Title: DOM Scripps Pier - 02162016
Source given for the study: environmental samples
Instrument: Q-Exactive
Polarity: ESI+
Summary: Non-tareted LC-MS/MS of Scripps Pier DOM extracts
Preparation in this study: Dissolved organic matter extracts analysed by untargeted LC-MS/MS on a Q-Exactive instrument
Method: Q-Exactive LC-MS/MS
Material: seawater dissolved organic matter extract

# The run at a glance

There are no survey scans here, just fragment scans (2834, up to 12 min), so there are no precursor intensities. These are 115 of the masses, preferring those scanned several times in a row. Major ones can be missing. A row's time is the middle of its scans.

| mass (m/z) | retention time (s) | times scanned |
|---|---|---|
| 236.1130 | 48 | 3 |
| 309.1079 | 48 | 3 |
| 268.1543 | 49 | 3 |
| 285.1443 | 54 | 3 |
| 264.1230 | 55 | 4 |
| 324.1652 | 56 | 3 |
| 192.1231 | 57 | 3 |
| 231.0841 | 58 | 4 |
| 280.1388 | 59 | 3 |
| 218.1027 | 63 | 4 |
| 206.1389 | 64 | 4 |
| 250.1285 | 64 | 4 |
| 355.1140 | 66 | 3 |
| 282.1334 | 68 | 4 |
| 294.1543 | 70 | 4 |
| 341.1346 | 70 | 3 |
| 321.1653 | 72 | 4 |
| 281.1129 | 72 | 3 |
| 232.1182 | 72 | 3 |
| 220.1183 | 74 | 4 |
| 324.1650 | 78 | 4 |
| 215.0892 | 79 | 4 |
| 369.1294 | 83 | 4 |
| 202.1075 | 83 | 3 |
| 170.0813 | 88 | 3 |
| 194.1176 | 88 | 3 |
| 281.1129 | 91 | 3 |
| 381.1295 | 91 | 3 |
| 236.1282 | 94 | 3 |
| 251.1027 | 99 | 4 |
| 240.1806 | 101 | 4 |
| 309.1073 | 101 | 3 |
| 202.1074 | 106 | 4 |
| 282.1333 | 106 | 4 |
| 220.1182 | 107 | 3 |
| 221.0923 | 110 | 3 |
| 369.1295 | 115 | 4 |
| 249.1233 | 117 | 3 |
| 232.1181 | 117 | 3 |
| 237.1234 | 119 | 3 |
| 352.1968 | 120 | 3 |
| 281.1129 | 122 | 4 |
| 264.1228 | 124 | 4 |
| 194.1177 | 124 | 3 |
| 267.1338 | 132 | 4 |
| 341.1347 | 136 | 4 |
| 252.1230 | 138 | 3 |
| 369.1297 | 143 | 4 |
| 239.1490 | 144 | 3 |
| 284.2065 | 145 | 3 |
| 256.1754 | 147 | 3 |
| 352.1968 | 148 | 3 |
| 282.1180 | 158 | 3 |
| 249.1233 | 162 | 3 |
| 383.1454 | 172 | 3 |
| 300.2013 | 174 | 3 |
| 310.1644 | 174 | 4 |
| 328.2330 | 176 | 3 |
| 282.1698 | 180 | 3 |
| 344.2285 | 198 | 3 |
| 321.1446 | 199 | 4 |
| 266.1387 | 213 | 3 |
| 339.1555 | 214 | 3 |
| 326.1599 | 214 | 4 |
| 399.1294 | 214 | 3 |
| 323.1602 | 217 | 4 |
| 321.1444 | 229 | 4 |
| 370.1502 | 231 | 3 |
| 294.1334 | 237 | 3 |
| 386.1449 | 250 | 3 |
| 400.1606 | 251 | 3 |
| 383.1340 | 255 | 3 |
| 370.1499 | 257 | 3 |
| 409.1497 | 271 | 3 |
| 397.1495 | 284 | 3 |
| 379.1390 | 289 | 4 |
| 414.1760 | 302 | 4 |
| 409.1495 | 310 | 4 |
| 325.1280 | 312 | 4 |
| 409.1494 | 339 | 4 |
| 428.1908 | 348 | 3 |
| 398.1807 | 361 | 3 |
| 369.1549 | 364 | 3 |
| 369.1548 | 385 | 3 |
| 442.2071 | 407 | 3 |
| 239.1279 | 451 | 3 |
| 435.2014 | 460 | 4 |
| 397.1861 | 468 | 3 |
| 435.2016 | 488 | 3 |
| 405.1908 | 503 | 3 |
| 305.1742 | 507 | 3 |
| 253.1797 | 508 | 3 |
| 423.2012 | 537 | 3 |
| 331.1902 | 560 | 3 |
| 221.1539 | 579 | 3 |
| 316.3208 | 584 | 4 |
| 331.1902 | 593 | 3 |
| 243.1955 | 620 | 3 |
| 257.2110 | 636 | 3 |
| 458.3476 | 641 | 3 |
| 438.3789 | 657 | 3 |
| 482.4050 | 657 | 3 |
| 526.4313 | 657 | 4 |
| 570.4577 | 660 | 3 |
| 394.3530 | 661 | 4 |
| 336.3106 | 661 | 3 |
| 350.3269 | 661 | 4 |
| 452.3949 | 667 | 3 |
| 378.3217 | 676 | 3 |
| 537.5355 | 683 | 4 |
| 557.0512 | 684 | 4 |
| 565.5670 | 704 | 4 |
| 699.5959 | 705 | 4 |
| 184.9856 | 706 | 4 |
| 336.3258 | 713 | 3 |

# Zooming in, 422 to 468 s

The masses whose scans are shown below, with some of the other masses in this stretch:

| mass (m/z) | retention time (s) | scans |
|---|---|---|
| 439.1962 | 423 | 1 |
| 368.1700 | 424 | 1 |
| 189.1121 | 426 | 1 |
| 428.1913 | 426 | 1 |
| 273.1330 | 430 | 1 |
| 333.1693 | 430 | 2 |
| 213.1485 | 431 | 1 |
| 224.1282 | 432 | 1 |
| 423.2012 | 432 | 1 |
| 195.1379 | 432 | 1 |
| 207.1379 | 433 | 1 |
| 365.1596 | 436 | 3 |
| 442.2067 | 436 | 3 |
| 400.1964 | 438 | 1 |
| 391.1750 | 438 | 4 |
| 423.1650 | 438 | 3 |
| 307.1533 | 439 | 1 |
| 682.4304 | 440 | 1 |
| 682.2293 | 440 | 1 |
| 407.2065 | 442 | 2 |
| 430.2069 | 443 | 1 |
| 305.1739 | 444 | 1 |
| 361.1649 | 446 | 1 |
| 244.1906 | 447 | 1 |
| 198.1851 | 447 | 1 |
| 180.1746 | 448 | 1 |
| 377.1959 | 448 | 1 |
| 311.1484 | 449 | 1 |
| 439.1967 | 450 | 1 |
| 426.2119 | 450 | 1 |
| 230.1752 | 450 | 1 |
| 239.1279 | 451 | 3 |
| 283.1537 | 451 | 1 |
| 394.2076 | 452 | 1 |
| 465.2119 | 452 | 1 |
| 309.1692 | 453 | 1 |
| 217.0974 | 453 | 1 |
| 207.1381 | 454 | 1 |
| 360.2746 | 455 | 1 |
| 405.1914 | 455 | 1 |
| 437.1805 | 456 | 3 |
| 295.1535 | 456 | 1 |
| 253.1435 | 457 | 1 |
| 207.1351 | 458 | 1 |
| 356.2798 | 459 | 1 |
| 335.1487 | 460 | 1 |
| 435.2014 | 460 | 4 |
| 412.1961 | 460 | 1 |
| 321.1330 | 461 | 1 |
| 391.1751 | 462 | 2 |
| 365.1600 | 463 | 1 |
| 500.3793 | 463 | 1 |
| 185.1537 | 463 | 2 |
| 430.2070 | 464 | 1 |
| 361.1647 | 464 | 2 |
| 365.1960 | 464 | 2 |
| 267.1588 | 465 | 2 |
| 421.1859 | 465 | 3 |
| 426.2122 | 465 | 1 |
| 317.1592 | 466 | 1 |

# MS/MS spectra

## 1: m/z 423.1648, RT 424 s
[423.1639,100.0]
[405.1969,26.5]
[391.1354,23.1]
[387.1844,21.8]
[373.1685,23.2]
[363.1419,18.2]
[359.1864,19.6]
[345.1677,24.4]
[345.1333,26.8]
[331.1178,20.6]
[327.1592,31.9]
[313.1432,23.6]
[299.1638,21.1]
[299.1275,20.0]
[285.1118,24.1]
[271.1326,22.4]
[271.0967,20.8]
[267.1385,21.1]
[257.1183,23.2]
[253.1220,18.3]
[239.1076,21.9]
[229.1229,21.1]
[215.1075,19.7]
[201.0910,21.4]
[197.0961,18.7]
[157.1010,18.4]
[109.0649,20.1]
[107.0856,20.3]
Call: C21H27O9+; most likely C21H26O9 as [M+H]+. No structure assigned. (p = 0.87).
Assigned peaks:
107.0856 = C8H11+
109.0649 = C7H9O+
157.1010 = C12H13+
197.0961 = C14H13O+
201.0910 = C13H13O2+
215.1075 = C14H15O2+
229.1229 = C15H17O2+
239.1076 = C16H15O2+
253.1220 = C17H17O2+
257.1183 = C16H17O3+
267.1385 = C18H19O2+
271.0967 = C16H15O4+
271.1326 = C17H19O3+
285.1118 = C17H17O4+
299.1275 = C18H19O4+
299.1638 = C19H23O3+
313.1432 = C19H21O4+
327.1592 = C20H23O4+ (loss of CH4O5)
331.1178 = C18H19O6+ (loss of C3H8O3)
345.1333 = C19H21O6+ (loss of C2H6O3)
423.1639 = precursor

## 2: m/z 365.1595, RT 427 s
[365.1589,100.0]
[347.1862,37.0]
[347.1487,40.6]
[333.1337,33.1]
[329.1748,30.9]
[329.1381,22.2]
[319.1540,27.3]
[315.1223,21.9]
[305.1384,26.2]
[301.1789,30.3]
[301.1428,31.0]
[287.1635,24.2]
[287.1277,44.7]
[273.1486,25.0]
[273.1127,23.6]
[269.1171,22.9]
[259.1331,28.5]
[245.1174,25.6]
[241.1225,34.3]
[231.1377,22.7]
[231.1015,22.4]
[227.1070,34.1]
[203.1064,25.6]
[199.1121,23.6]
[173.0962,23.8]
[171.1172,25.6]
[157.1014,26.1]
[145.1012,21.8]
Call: C19H25O7+; most likely C19H24O7 as [M+H]+. No structure assigned. (p = 0.89).
Assigned peaks:
145.1012 = C11H13+
157.1014 = C12H13+
171.1172 = C13H15+
173.0962 = C12H13O+
199.1121 = C14H15O+
203.1064 = C13H15O2+
227.1070 = C15H15O2+
231.1015 = C14H15O3+
231.1377 = C15H19O2+
241.1225 = C16H17O2+
245.1174 = C15H17O3+
259.1331 = C16H19O3+
269.1171 = C17H17O3+
273.1127 = C16H17O4+ (loss of C3H8O3)
273.1486 = C17H21O3+ (loss of C2H4O4)
287.1277 = C17H19O4+ (loss of C2H6O3)
287.1635 = C18H23O3+ (loss of CH2O4)
301.1428 = C18H21O4+ (loss of CH2O2 + H2O)
305.1384 = C17H21O5+ (loss of C2H4O2)
315.1223 = C18H19O5+
319.1540 = C18H23O5+ (loss of CH2O2)
329.1381 = C19H21O5+ (loss of 2 H2O)
333.1337 = C18H21O6+ (loss of CH4O)
347.1487 = C19H23O6+ (loss of H2O)
365.1589 = precursor

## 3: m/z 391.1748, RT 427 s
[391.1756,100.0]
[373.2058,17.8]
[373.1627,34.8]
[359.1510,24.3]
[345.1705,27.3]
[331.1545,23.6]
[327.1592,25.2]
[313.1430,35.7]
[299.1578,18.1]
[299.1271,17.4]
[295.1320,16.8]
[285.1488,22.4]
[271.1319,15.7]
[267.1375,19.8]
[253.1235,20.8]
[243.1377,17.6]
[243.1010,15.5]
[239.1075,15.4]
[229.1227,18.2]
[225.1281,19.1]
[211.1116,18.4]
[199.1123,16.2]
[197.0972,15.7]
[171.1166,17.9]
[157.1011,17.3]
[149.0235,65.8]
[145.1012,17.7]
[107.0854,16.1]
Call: C21H27O7+; most likely C21H26O7 as [M+H]+. No structure assigned. (p = 0.76).
Assigned peaks:
107.0854 = C8H11+
145.1012 = C11H13+
149.0235 = C8H5O3+
157.1011 = C12H13+
171.1166 = C13H15+
197.0972 = C14H13O+
199.1123 = C14H15O+
211.1116 = C15H15O+
225.1281 = C16H17O+
229.1227 = C15H17O2+
239.1075 = C16H15O2+
243.1010 = C15H15O3+
243.1377 = C16H19O2+
253.1235 = C17H17O2+
267.1375 = C18H19O2+
285.1488 = C18H21O3+
299.1271 = C18H19O4+ (loss of C3H8O3)
313.1430 = C19H21O4+ (loss of C2H6O3)
327.1592 = C20H23O4+ (loss of CH2O2 + H2O)
331.1545 = C19H23O5+ (loss of C2H4O2)
345.1705 = C20H25O5+ (loss of CH2O2)
391.1756 = precursor

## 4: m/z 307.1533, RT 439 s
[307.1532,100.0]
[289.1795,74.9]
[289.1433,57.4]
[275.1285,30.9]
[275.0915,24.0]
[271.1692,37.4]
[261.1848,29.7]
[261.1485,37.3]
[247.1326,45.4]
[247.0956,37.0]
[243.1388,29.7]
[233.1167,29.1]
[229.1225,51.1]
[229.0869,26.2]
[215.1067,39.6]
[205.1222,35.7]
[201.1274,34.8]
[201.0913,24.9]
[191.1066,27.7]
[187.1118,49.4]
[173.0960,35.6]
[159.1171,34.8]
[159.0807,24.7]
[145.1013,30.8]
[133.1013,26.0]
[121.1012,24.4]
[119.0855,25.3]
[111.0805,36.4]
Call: Ion formula C17H23O5+; adduct and structure open. (p = 0.99).
Assigned peaks:
111.0805 = C7H11O+
119.0855 = C9H11+
121.1012 = C9H13+
133.1013 = C10H13+
145.1013 = C11H13+
159.0807 = C11H11O+
159.1171 = C12H15+
173.0960 = C12H13O+
187.1118 = C13H15O+
191.1066 = C12H15O2+
201.0913 = C13H13O2+
201.1274 = C14H17O+
205.1222 = C13H17O2+
215.1067 = C14H15O2+ (loss of C3H8O3)
229.0869 = C14H13O3+
229.1225 = C15H17O2+ (loss of C2H6O3)
233.1167 = C14H17O3+ (loss of C3H6O2)
243.1388 = C16H19O2+ (loss of CH2O2 + H2O)
247.1326 = C15H19O3+ (loss of C2H4O2)
261.1485 = C16H21O3+ (loss of CH2O2)
275.1285 = C16H19O4+ (loss of CH4O)
289.1433 = C17H21O4+ (loss of H2O)
307.1532 = precursor

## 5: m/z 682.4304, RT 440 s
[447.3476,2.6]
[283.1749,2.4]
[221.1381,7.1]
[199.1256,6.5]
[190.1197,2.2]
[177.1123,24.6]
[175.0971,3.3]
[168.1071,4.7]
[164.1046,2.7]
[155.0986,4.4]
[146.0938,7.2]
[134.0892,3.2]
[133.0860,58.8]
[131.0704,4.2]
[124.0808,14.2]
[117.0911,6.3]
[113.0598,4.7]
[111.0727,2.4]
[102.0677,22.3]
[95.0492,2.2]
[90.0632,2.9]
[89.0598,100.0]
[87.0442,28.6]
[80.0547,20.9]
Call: Low-mass fragments fit 133.0860 C6H13O3+, 117.0911 C6H13O2+, 89.0598 C4H9O2+, 87.0442 C4H7O2+. Often a marker: 133.0860 (polyethylene glycol unit), 89.0598 (polyethylene glycol unit); isomers are possible.

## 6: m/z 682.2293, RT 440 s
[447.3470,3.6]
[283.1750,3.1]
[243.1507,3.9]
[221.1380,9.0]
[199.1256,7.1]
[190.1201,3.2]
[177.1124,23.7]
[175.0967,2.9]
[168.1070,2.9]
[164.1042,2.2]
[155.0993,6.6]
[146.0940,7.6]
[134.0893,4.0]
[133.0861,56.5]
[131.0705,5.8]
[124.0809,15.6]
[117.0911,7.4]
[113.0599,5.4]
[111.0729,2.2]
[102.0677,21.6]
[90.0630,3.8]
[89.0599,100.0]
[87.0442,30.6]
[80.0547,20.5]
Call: Low-mass fragments fit 133.0861 C6H13O3+, 131.0705 C6H11O3+, 117.0911 C6H13O2+, 113.0599 C6H9O2+, 89.0599 C4H9O2+, 87.0442 C4H7O2+. Often a marker: 133.0861 (polyethylene glycol unit), 89.0599 (polyethylene glycol unit); isomers are possible.

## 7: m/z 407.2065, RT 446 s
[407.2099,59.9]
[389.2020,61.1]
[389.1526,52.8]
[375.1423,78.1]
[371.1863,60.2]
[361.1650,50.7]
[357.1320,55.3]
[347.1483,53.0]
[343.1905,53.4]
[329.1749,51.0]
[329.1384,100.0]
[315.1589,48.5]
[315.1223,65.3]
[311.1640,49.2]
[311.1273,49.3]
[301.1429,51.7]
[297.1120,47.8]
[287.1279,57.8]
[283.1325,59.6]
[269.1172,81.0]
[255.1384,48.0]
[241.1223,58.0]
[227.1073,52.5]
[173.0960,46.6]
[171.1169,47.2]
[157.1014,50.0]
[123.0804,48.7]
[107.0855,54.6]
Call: C22H31O7+; most likely C22H30O7 as [M+H]+. No structure assigned. (p = 0.89).
Assigned peaks:
107.0855 = C8H11+
123.0804 = C8H11O+
157.1014 = C12H13+
171.1169 = C13H15+
173.0960 = C12H13O+
227.1073 = C15H15O2+
241.1223 = C16H17O2+
255.1384 = C17H19O2+
287.1279 = C17H19O4+
301.1429 = C18H21O4+
311.1273 = C19H19O4+
311.1640 = C20H23O3+
315.1589 = C19H23O4+ (loss of C3H8O3)
329.1384 = C19H21O5+
329.1749 = C20H25O4+ (loss of C2H6O3)
343.1905 = C21H27O4+ (loss of CH2O2 + H2O)
347.1483 = C19H23O6+ (loss of C3H8O)
361.1650 = C20H25O6+ (loss of C2H6O)
371.1863 = C22H27O5+ (loss of 2 H2O)
407.2099 = precursor

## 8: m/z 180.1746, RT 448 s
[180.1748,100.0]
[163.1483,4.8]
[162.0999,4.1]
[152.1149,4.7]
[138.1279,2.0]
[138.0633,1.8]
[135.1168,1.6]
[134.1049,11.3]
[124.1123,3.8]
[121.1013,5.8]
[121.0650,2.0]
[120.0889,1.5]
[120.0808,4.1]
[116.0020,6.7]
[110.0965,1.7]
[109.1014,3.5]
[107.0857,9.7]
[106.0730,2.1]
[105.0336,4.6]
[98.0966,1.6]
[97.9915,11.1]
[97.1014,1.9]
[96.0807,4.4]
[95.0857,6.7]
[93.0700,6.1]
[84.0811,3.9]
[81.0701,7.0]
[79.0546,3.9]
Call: Ion formula C12H22N+; adduct and structure open. May be an in-source fragment. (p = 0.94).
Assigned peaks:
79.0546 = C6H7+
81.0701 = C6H9+ (loss of C6H13N)
84.0811 = C5H10N+ (loss of C7H12)
93.0700 = C7H9+ (loss of C5H13N)
95.0857 = C7H11+ (loss of C5H11N)
96.0807 = C6H10N+ (loss of C6H12)
97.1014 = C7H13+ (loss of C5H9N)
98.0966 = C6H12N+ (loss of C6H10)
107.0857 = C8H11+ (loss of C4H11N)
109.1014 = C8H13+ (loss of C4H9N)
110.0965 = C7H12N+ (loss of C5H10)
121.1013 = C9H13+ (loss of C3H9N)
124.1123 = C8H14N+ (loss of C4H8)
135.1168 = C10H15+ (loss of C2H7N)
138.1279 = C9H16N+ (loss of C3H6)
163.1483 = C12H19+ (loss of NH3)
180.1748 = precursor

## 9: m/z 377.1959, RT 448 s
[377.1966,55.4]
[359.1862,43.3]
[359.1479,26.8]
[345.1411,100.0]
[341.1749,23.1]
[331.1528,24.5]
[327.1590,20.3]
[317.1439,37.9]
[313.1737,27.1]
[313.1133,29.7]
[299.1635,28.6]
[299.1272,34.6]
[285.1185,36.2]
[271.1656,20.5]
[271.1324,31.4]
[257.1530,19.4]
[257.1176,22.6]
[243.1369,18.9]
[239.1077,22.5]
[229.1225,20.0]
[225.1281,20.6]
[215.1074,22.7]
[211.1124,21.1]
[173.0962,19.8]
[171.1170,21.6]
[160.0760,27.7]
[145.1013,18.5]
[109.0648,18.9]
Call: C21H29O6+; most likely C21H28O6 as [M+H]+. No structure assigned. (p = 0.90).
Possible structures for C21H28O6 [M+H]+ (probability):
picrasin B, COC1=C(C)C2CC(=O)OC3CC4C(C)CC(O)C(=O)C4(C)C(C1=O)C32C: 0.08
12alpha-Hydroxy-13,18-dehydroparain, C=C1C(O)C(O)C2C3(C)C(=O)C(OC)=CC(C)C3CC3OC(=O)CC1C32C: 0.03
other: 0.89
Assigned peaks:
109.0648 = C7H9O+
145.1013 = C11H13+
171.1170 = C13H15+
173.0962 = C12H13O+
211.1124 = C15H15O+
215.1074 = C14H15O2+
225.1281 = C16H17O+
229.1225 = C15H17O2+
257.1176 = C16H17O3+
257.1530 = C17H21O2+
271.1324 = C17H19O3+
299.1272 = C18H19O4+
299.1635 = C19H23O3+ (loss of C2H6O3)
327.1590 = C20H23O4+
341.1749 = C21H25O4+ (loss of 2 H2O)
359.1862 = C21H27O5+ (loss of H2O)
377.1966 = precursor

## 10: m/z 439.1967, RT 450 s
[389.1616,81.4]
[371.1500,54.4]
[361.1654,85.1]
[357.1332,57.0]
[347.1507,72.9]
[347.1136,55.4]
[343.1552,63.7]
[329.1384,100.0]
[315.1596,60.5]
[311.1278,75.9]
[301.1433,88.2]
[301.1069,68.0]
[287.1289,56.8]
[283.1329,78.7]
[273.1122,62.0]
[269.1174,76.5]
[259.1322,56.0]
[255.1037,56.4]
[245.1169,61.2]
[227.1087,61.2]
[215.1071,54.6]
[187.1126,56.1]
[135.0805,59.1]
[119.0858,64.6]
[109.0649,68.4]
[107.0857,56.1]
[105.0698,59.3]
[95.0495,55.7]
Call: Ion formula probably C22H31O9+. (p = 0.90).
Assigned peaks:
95.0495 = C6H7O+
105.0698 = C8H9+
107.0857 = C8H11+
109.0649 = C7H9O+
119.0858 = C9H11+
135.0805 = C9H11O+
187.1126 = C13H15O+
215.1071 = C14H15O2+
245.1169 = C15H17O3+
259.1322 = C16H19O3+
273.1122 = C16H17O4+
287.1289 = C17H19O4+
301.1433 = C18H21O4+
311.1278 = C19H19O4+
315.1596 = C19H23O4+
329.1384 = C19H21O5+
343.1552 = C20H23O5+
357.1332 = C20H21O6+
361.1654 = C20H25O6+ (loss of C2H6O3)
371.1500 = C21H23O6+

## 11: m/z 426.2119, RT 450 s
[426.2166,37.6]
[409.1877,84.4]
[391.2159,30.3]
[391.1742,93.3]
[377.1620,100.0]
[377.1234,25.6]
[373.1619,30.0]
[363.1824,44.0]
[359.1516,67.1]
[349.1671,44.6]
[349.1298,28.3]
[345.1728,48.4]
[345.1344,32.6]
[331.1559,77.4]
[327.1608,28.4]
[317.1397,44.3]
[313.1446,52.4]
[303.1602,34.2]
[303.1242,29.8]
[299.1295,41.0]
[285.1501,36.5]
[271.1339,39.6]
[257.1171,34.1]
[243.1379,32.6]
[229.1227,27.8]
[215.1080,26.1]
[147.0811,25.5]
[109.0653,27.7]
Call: C21H32NO8+; most likely C21H28O8 as [M+NH4]+. No structure assigned.

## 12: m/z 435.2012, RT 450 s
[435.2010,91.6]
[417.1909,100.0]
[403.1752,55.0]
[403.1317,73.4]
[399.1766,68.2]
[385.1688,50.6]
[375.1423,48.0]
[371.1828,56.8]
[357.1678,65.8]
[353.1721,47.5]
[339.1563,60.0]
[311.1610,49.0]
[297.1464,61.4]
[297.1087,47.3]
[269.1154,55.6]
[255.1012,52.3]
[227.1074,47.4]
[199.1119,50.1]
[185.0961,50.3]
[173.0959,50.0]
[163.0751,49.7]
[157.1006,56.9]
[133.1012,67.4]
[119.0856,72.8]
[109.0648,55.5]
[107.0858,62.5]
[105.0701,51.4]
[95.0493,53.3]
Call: Ion formula C23H31O8+; adduct and structure open.

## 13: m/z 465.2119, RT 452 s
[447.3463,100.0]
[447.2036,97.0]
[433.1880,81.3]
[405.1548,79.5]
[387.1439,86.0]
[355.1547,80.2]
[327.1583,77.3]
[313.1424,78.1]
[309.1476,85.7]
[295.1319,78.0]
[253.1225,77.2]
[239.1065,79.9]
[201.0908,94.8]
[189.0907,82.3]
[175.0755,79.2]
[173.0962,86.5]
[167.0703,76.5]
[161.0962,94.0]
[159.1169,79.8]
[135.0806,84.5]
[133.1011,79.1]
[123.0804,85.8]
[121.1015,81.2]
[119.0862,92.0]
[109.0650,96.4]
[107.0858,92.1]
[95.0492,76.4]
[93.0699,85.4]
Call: Ion formula probably C24H33O9+. (p = 0.84).
Possible structures for C24H32O9 [M+H]+ (probability):
Renillafoulin A, CC(=O)OC1CCC(C)=CC2OC(=O)C(C)C2(O)C(OC(C)=O)C2C(C)(O)C(=O)C=CC12C: 0.13
C=C1CC2(O)OC(=O)C(C)=C2C(OC(C)=O)C(OC(C)=O)C2(C)CCC(O2)C(C)CCC1=O: 0.05
other: 0.82
Assigned peaks:
93.0699 = C7H9+
95.0492 = C6H7O+
107.0858 = C8H11+
109.0650 = C7H9O+
119.0862 = C9H11+
121.1015 = C9H13+
123.0804 = C8H11O+
133.1011 = C10H13+
135.0806 = C9H11O+
159.1169 = C12H15+
161.0962 = C11H13O+
167.0703 = C9H11O3+
173.0962 = C12H13O+
175.0755 = C11H11O2+
189.0907 = C12H13O2+
201.0908 = C13H13O2+
239.1065 = C16H15O2+
253.1225 = C17H17O2+
327.1583 = C20H23O4+
355.1547 = C21H23O5+
387.1439 = C21H23O7+
405.1548 = C21H25O8+ (loss of C3H8O)

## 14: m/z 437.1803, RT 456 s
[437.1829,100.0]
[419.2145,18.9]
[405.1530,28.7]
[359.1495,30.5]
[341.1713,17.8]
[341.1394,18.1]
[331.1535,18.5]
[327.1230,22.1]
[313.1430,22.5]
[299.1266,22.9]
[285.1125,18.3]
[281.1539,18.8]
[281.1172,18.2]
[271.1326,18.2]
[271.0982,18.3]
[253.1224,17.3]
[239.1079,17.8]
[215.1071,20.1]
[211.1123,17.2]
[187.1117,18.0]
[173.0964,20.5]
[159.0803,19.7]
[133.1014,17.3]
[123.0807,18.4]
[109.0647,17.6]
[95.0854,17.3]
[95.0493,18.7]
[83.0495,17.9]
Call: C22H29O9+; most likely C22H28O9 as [M+H]+. No structure assigned. (p = 0.78).
Assigned peaks:
83.0495 = C5H7O+
95.0493 = C6H7O+
95.0854 = C7H11+
109.0647 = C7H9O+
123.0807 = C8H11O+
133.1014 = C10H13+
159.0803 = C11H11O+
173.0964 = C12H13O+
187.1117 = C13H15O+
211.1123 = C15H15O+
215.1071 = C14H15O2+
239.1079 = C16H15O2+
253.1224 = C17H17O2+
271.1326 = C17H19O3+
281.1539 = C19H21O2+
285.1125 = C17H17O4+
313.1430 = C19H21O4+
327.1230 = C19H19O5+
331.1535 = C19H23O5+
341.1394 = C20H21O5+
359.1495 = C20H23O6+ (loss of C2H6O3)
437.1829 = precursor

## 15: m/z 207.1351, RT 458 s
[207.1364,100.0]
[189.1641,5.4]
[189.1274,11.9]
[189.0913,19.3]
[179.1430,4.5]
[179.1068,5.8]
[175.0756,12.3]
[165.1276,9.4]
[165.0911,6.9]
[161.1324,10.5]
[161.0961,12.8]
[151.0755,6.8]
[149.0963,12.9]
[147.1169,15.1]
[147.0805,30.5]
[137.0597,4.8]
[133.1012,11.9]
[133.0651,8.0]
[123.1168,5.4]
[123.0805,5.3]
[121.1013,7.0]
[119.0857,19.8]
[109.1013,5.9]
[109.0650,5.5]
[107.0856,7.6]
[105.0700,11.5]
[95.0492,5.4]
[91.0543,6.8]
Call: Ion formula C11H20NaO2+; adduct and structure open. This ion alone may not settle the call.

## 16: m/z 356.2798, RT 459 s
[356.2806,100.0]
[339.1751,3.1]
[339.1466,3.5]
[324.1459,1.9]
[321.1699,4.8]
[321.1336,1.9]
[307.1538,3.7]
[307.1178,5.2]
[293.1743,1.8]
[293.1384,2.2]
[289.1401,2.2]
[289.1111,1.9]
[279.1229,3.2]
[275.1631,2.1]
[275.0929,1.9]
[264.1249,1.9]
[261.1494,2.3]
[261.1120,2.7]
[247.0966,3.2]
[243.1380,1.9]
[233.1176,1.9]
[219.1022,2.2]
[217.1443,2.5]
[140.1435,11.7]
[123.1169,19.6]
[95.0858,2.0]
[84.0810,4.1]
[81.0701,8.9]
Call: C20H38NO4+; most likely C20H37NO4 as [M+H]+. No structure assigned. (p = 0.92). Class: Fatty Acyls. This scan alone may not settle the call.
Possible structures for C20H37NO4 [M+H]+ (probability):
COC(=O)CCCCCCCCC(=O)OC1CC(C)(C)NC(C)(C)C1 (in silico): 0.18
other: 0.82
Assigned peaks:
81.0701 = C6H9+
84.0810 = C5H10N+
95.0858 = C7H11+
123.1169 = C9H15+
140.1435 = C9H18N+
217.1443 = C11H21O4+
356.2806 = precursor

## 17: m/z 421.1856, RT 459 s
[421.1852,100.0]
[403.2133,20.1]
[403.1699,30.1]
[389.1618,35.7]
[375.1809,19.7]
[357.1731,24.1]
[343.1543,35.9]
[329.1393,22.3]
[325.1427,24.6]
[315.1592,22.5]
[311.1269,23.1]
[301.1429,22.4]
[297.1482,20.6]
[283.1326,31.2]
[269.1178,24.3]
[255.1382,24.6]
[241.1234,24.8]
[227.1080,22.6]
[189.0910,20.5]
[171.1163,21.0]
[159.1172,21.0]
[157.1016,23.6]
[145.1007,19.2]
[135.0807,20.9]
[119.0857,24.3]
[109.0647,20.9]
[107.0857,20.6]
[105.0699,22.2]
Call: C22H29O8+; most likely C22H28O8 as [M+H]+. No structure assigned. (p = 0.86).
Assigned peaks:
105.0699 = C8H9+
107.0857 = C8H11+
109.0647 = C7H9O+
119.0857 = C9H11+
135.0807 = C9H11O+
145.1007 = C11H13+
157.1016 = C12H13+
159.1172 = C12H15+
171.1163 = C13H15+
189.0910 = C12H13O2+
241.1234 = C16H17O2+
255.1382 = C17H19O2+
269.1178 = C17H17O3+
283.1326 = C18H19O3+
297.1482 = C19H21O3+
301.1429 = C18H21O4+
315.1592 = C19H23O4+
325.1427 = C20H21O4+
329.1393 = C19H21O5+ (loss of C3H8O3)
343.1543 = C20H23O5+ (loss of C2H6O3)
375.1809 = C21H27O6+ (loss of CH2O2)
421.1852 = precursor

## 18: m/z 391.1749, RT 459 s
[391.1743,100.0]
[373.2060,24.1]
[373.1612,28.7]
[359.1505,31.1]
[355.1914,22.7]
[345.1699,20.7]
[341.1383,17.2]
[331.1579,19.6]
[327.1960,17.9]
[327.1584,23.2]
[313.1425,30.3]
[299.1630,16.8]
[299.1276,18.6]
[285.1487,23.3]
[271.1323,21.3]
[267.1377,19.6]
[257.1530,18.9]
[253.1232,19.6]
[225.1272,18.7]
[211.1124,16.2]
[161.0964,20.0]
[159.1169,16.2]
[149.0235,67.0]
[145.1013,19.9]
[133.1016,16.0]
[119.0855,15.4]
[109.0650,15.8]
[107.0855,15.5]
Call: C21H27O7+; most likely C21H26O7 as [M+H]+. No structure assigned. (p = 0.76).
Assigned peaks:
107.0855 = C8H11+
109.0650 = C7H9O+
119.0855 = C9H11+
133.1016 = C10H13+
145.1013 = C11H13+
149.0235 = C8H5O3+
159.1169 = C12H15+
161.0964 = C11H13O+
211.1124 = C15H15O+
225.1272 = C16H17O+
253.1232 = C17H17O2+
257.1530 = C17H21O2+
267.1377 = C18H19O2+
271.1323 = C17H19O3+
285.1487 = C18H21O3+
299.1276 = C18H19O4+ (loss of C3H8O3)
327.1584 = C20H23O4+ (loss of CH2O2 + H2O)
341.1383 = C20H21O5+
345.1699 = C20H25O5+ (loss of CH2O2)
359.1505 = C20H23O6+ (loss of CH4O)
391.1743 = precursor

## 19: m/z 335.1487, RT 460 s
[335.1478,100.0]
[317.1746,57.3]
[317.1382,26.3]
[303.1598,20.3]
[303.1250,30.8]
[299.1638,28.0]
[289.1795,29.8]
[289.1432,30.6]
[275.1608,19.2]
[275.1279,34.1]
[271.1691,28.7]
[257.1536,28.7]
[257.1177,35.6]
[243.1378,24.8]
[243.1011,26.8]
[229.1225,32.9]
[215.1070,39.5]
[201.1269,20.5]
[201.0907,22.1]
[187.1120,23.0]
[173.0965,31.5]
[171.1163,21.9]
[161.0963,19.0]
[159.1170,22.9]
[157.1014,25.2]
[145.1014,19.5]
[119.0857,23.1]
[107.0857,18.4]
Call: Ion formula C18H23O6+; adduct and structure open. (p = 0.99).
Assigned peaks:
107.0857 = C8H11+
119.0857 = C9H11+
145.1014 = C11H13+
157.1014 = C12H13+
159.1170 = C12H15+
161.0963 = C11H13O+
171.1163 = C13H15+
173.0965 = C12H13O+
187.1120 = C13H15O+
201.0907 = C13H13O2+
201.1269 = C14H17O+
215.1070 = C14H15O2+
229.1225 = C15H17O2+
243.1011 = C15H15O3+ (loss of C3H8O3)
243.1378 = C16H19O2+ (loss of C2H4O4)
257.1177 = C16H17O3+ (loss of C2H6O3)
257.1536 = C17H21O2+ (loss of CH2O4)
275.1279 = C16H19O4+ (loss of C2H4O2)
289.1432 = C17H21O4+ (loss of CH2O2)
317.1382 = C18H21O5+ (loss of H2O)
335.1478 = precursor

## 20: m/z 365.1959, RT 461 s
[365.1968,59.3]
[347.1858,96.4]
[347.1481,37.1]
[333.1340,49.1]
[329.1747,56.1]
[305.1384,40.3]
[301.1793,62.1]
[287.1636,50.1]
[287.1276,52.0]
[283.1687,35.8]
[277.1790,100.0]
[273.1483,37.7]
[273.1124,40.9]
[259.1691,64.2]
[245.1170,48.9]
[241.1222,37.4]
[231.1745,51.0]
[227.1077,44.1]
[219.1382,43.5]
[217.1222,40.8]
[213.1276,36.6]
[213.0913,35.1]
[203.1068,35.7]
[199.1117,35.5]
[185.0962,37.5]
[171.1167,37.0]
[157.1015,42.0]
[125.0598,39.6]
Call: C20H29O6+; most likely C20H28O6 as [M+H]+. No structure assigned. (p = 0.88).
Assigned peaks:
125.0598 = C7H9O2+
157.1015 = C12H13+
171.1167 = C13H15+
185.0962 = C13H13O+
199.1117 = C14H15O+
203.1068 = C13H15O2+
213.1276 = C15H17O+
217.1222 = C14H17O2+
219.1382 = C14H19O2+
231.1745 = C16H23O+
245.1170 = C15H17O3+
259.1691 = C17H23O2+
273.1483 = C17H21O3+ (loss of C3H8O3)
283.1687 = C19H23O2+
287.1276 = C17H19O4+
287.1636 = C18H23O3+ (loss of C2H6O3)
301.1793 = C19H25O3+ (loss of CH2O2 + H2O)
305.1384 = C17H21O5+ (loss of C3H8O)
329.1747 = C20H25O4+ (loss of 2 H2O)
347.1858 = C20H27O5+ (loss of H2O)
365.1968 = precursor

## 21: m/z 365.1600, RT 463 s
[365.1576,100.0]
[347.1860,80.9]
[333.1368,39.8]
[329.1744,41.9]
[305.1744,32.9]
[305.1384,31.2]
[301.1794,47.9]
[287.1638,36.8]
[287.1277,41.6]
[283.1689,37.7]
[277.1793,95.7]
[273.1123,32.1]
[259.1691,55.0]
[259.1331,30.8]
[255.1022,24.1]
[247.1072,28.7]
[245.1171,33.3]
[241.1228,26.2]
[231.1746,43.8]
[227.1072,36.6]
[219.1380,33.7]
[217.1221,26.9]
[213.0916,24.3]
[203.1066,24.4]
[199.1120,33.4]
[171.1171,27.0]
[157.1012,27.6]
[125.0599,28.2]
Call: Precursor loses C2H4O2 to 305.1384, C6H10O5 to 203.1066. Low-mass fragments fit 171.1171 C13H15+, 157.1012 C12H13+, 125.0599 C7H9O2+.

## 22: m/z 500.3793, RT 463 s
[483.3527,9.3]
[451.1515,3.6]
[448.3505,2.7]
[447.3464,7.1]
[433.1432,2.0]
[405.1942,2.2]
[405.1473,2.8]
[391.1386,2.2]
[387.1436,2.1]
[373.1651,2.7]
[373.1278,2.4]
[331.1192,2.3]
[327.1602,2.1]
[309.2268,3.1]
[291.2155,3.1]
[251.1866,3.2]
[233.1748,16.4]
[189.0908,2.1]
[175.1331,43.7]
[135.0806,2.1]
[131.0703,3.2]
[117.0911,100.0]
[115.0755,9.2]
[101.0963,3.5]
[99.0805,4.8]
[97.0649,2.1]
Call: [M+NH4]+ of C24H50O9, probably PPG (8), CC(O)COC(C)COC(C)COC(C)COC(C)COC(C)COC(C)COC(C)CO. (p = 0.75). Class: Organooxygen compounds.
Possible structures for C24H50O9 [M+NH4]+ (probability):
PPG (8), CC(O)COC(C)COC(C)COC(C)COC(C)COC(C)COC(C)COC(C)CO: 0.75
OCCCOCCCOCCCOCCCOCCCOCCCOCCCOCCCO: 0.05
CC(O)COC(C)COC(C)COC(C)COCC(C)OCC(C)OCC(C)OCC(C)O: 0.04
other: 0.16
Assigned peaks:
99.0805 = C6H11O+
115.0755 = C6H11O2+
117.0911 = C6H13O2+
175.1331 = C9H19O3+
233.1748 = C12H25O4+
483.3527 = C24H51O9+ (loss of NH3)

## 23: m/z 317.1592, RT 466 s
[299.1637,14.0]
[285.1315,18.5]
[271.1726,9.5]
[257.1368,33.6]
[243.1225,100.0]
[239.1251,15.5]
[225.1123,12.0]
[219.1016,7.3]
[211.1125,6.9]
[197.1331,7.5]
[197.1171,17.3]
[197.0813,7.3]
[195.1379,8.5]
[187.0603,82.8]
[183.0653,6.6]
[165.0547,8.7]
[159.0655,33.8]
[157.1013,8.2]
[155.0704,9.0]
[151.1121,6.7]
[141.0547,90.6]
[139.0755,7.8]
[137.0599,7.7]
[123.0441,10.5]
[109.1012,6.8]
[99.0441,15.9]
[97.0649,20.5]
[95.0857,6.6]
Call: C15H25O7+; most likely C15H24O7 as [M+H]+. No structure assigned. (p = 0.88).
Assigned peaks:
95.0857 = C7H11+
97.0649 = C6H9O+
99.0441 = C5H7O2+
109.1012 = C8H13+
123.0441 = C7H7O2+
137.0599 = C8H9O2+
139.0755 = C8H11O2+
141.0547 = C7H9O3+
151.1121 = C10H15O+
155.0704 = C8H11O3+
157.1013 = C12H13+
159.0655 = C7H11O4+
165.0547 = C9H9O3+
183.0653 = C9H11O4+
187.0603 = C8H11O5+
195.1379 = C12H19O2+
197.0813 = C10H13O4+
197.1171 = C11H17O3+
219.1016 = C13H15O3+
225.1123 = C12H17O4+ (loss of C3H8O3)
243.1225 = C12H19O5+ (loss of C3H6O2)

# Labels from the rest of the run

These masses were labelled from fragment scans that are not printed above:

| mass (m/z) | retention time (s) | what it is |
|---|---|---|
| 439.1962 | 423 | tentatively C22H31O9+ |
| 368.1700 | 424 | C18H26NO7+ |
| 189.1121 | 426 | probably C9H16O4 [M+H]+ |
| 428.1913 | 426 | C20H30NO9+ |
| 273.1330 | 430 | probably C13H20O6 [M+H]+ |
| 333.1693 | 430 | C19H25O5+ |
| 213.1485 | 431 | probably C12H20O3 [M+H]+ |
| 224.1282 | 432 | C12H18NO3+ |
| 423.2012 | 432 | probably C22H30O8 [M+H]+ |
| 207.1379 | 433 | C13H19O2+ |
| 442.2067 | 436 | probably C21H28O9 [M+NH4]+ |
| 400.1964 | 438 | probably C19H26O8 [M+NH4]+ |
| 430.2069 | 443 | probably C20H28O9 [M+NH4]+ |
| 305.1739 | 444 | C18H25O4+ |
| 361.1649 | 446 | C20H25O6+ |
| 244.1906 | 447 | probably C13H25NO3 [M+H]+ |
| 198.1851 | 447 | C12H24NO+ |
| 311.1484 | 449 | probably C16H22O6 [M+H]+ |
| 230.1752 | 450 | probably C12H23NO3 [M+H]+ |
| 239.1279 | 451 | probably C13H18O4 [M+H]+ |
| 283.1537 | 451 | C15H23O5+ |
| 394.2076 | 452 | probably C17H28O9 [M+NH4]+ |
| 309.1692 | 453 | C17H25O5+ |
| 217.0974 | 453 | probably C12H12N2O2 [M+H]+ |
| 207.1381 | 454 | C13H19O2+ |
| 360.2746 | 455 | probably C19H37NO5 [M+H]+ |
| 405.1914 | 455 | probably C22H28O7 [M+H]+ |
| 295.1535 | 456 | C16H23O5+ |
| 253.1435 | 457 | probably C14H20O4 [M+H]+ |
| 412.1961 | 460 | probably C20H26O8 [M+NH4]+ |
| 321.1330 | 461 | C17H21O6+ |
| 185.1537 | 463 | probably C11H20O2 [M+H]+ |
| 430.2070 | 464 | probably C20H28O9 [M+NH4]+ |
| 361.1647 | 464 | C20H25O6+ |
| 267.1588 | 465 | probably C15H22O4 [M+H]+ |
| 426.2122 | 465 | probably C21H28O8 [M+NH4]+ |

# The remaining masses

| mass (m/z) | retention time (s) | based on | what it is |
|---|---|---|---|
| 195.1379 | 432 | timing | probably [M+H-H2O]+ of the molecule that gives 213.1485 (C12H20O3) |
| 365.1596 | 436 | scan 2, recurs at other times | probably C19H24O7 [M+H]+ (perhaps background, or a peak's tail) |
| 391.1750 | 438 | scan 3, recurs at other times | probably C21H26O7 [M+H]+ (perhaps background, or a peak's tail) |
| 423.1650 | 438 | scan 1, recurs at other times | probably C21H26O9 [M+H]+ (perhaps background, or a peak's tail) |
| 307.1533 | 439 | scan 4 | C17H23O5+ |
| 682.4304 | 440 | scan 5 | unlabelled |
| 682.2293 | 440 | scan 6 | unlabelled |
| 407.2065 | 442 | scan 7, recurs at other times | probably C22H30O7 [M+H]+ (perhaps background, or a peak's tail) |
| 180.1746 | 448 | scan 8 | C12H22N+ |
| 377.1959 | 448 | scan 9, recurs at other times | probably C21H28O6 [M+H]+ (perhaps background, or a peak's tail) |
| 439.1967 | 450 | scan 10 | tentatively C22H31O9+ |
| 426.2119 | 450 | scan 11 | probably C21H28O8 [M+NH4]+ |
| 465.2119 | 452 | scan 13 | tentatively C24H33O9+ |
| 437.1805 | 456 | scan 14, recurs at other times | probably C22H28O9 [M+H]+ (perhaps background, or a peak's tail) |
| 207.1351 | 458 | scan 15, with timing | probably [M+Na]+ of the molecule that gives 185.1537 (C11H20O2) |
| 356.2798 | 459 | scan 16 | probably C20H37NO4 [M+H]+ |
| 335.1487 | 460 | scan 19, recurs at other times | C18H23O6+ (perhaps background, or a peak's tail) |
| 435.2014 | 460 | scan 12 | probably C23H31O8+ |
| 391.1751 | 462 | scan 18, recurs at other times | probably C21H26O7 [M+H]+ (perhaps background, or a peak's tail) |
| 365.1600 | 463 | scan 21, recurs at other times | unlabelled (perhaps background, or a peak's tail) |
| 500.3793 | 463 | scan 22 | likely PPG (8), C24H50O9 [M+NH4]+, usually a lab contaminant |
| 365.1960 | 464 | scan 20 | probably C20H28O6 [M+H]+ |
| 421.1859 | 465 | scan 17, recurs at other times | probably C22H28O8 [M+H]+ (perhaps background, or a peak's tail) |
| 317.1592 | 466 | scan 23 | probably C15H24O7 [M+H]+ |

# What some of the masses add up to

- At 431 s, 2 masses probably come from one molecule, C12H20O3: 213.1485 [M+H]+ and 195.1379 [M+H-H2O]+.
- At 463 s, 2 masses probably come from one molecule, C11H20O2: 185.1537 [M+H]+ and 207.1351 [M+Na]+.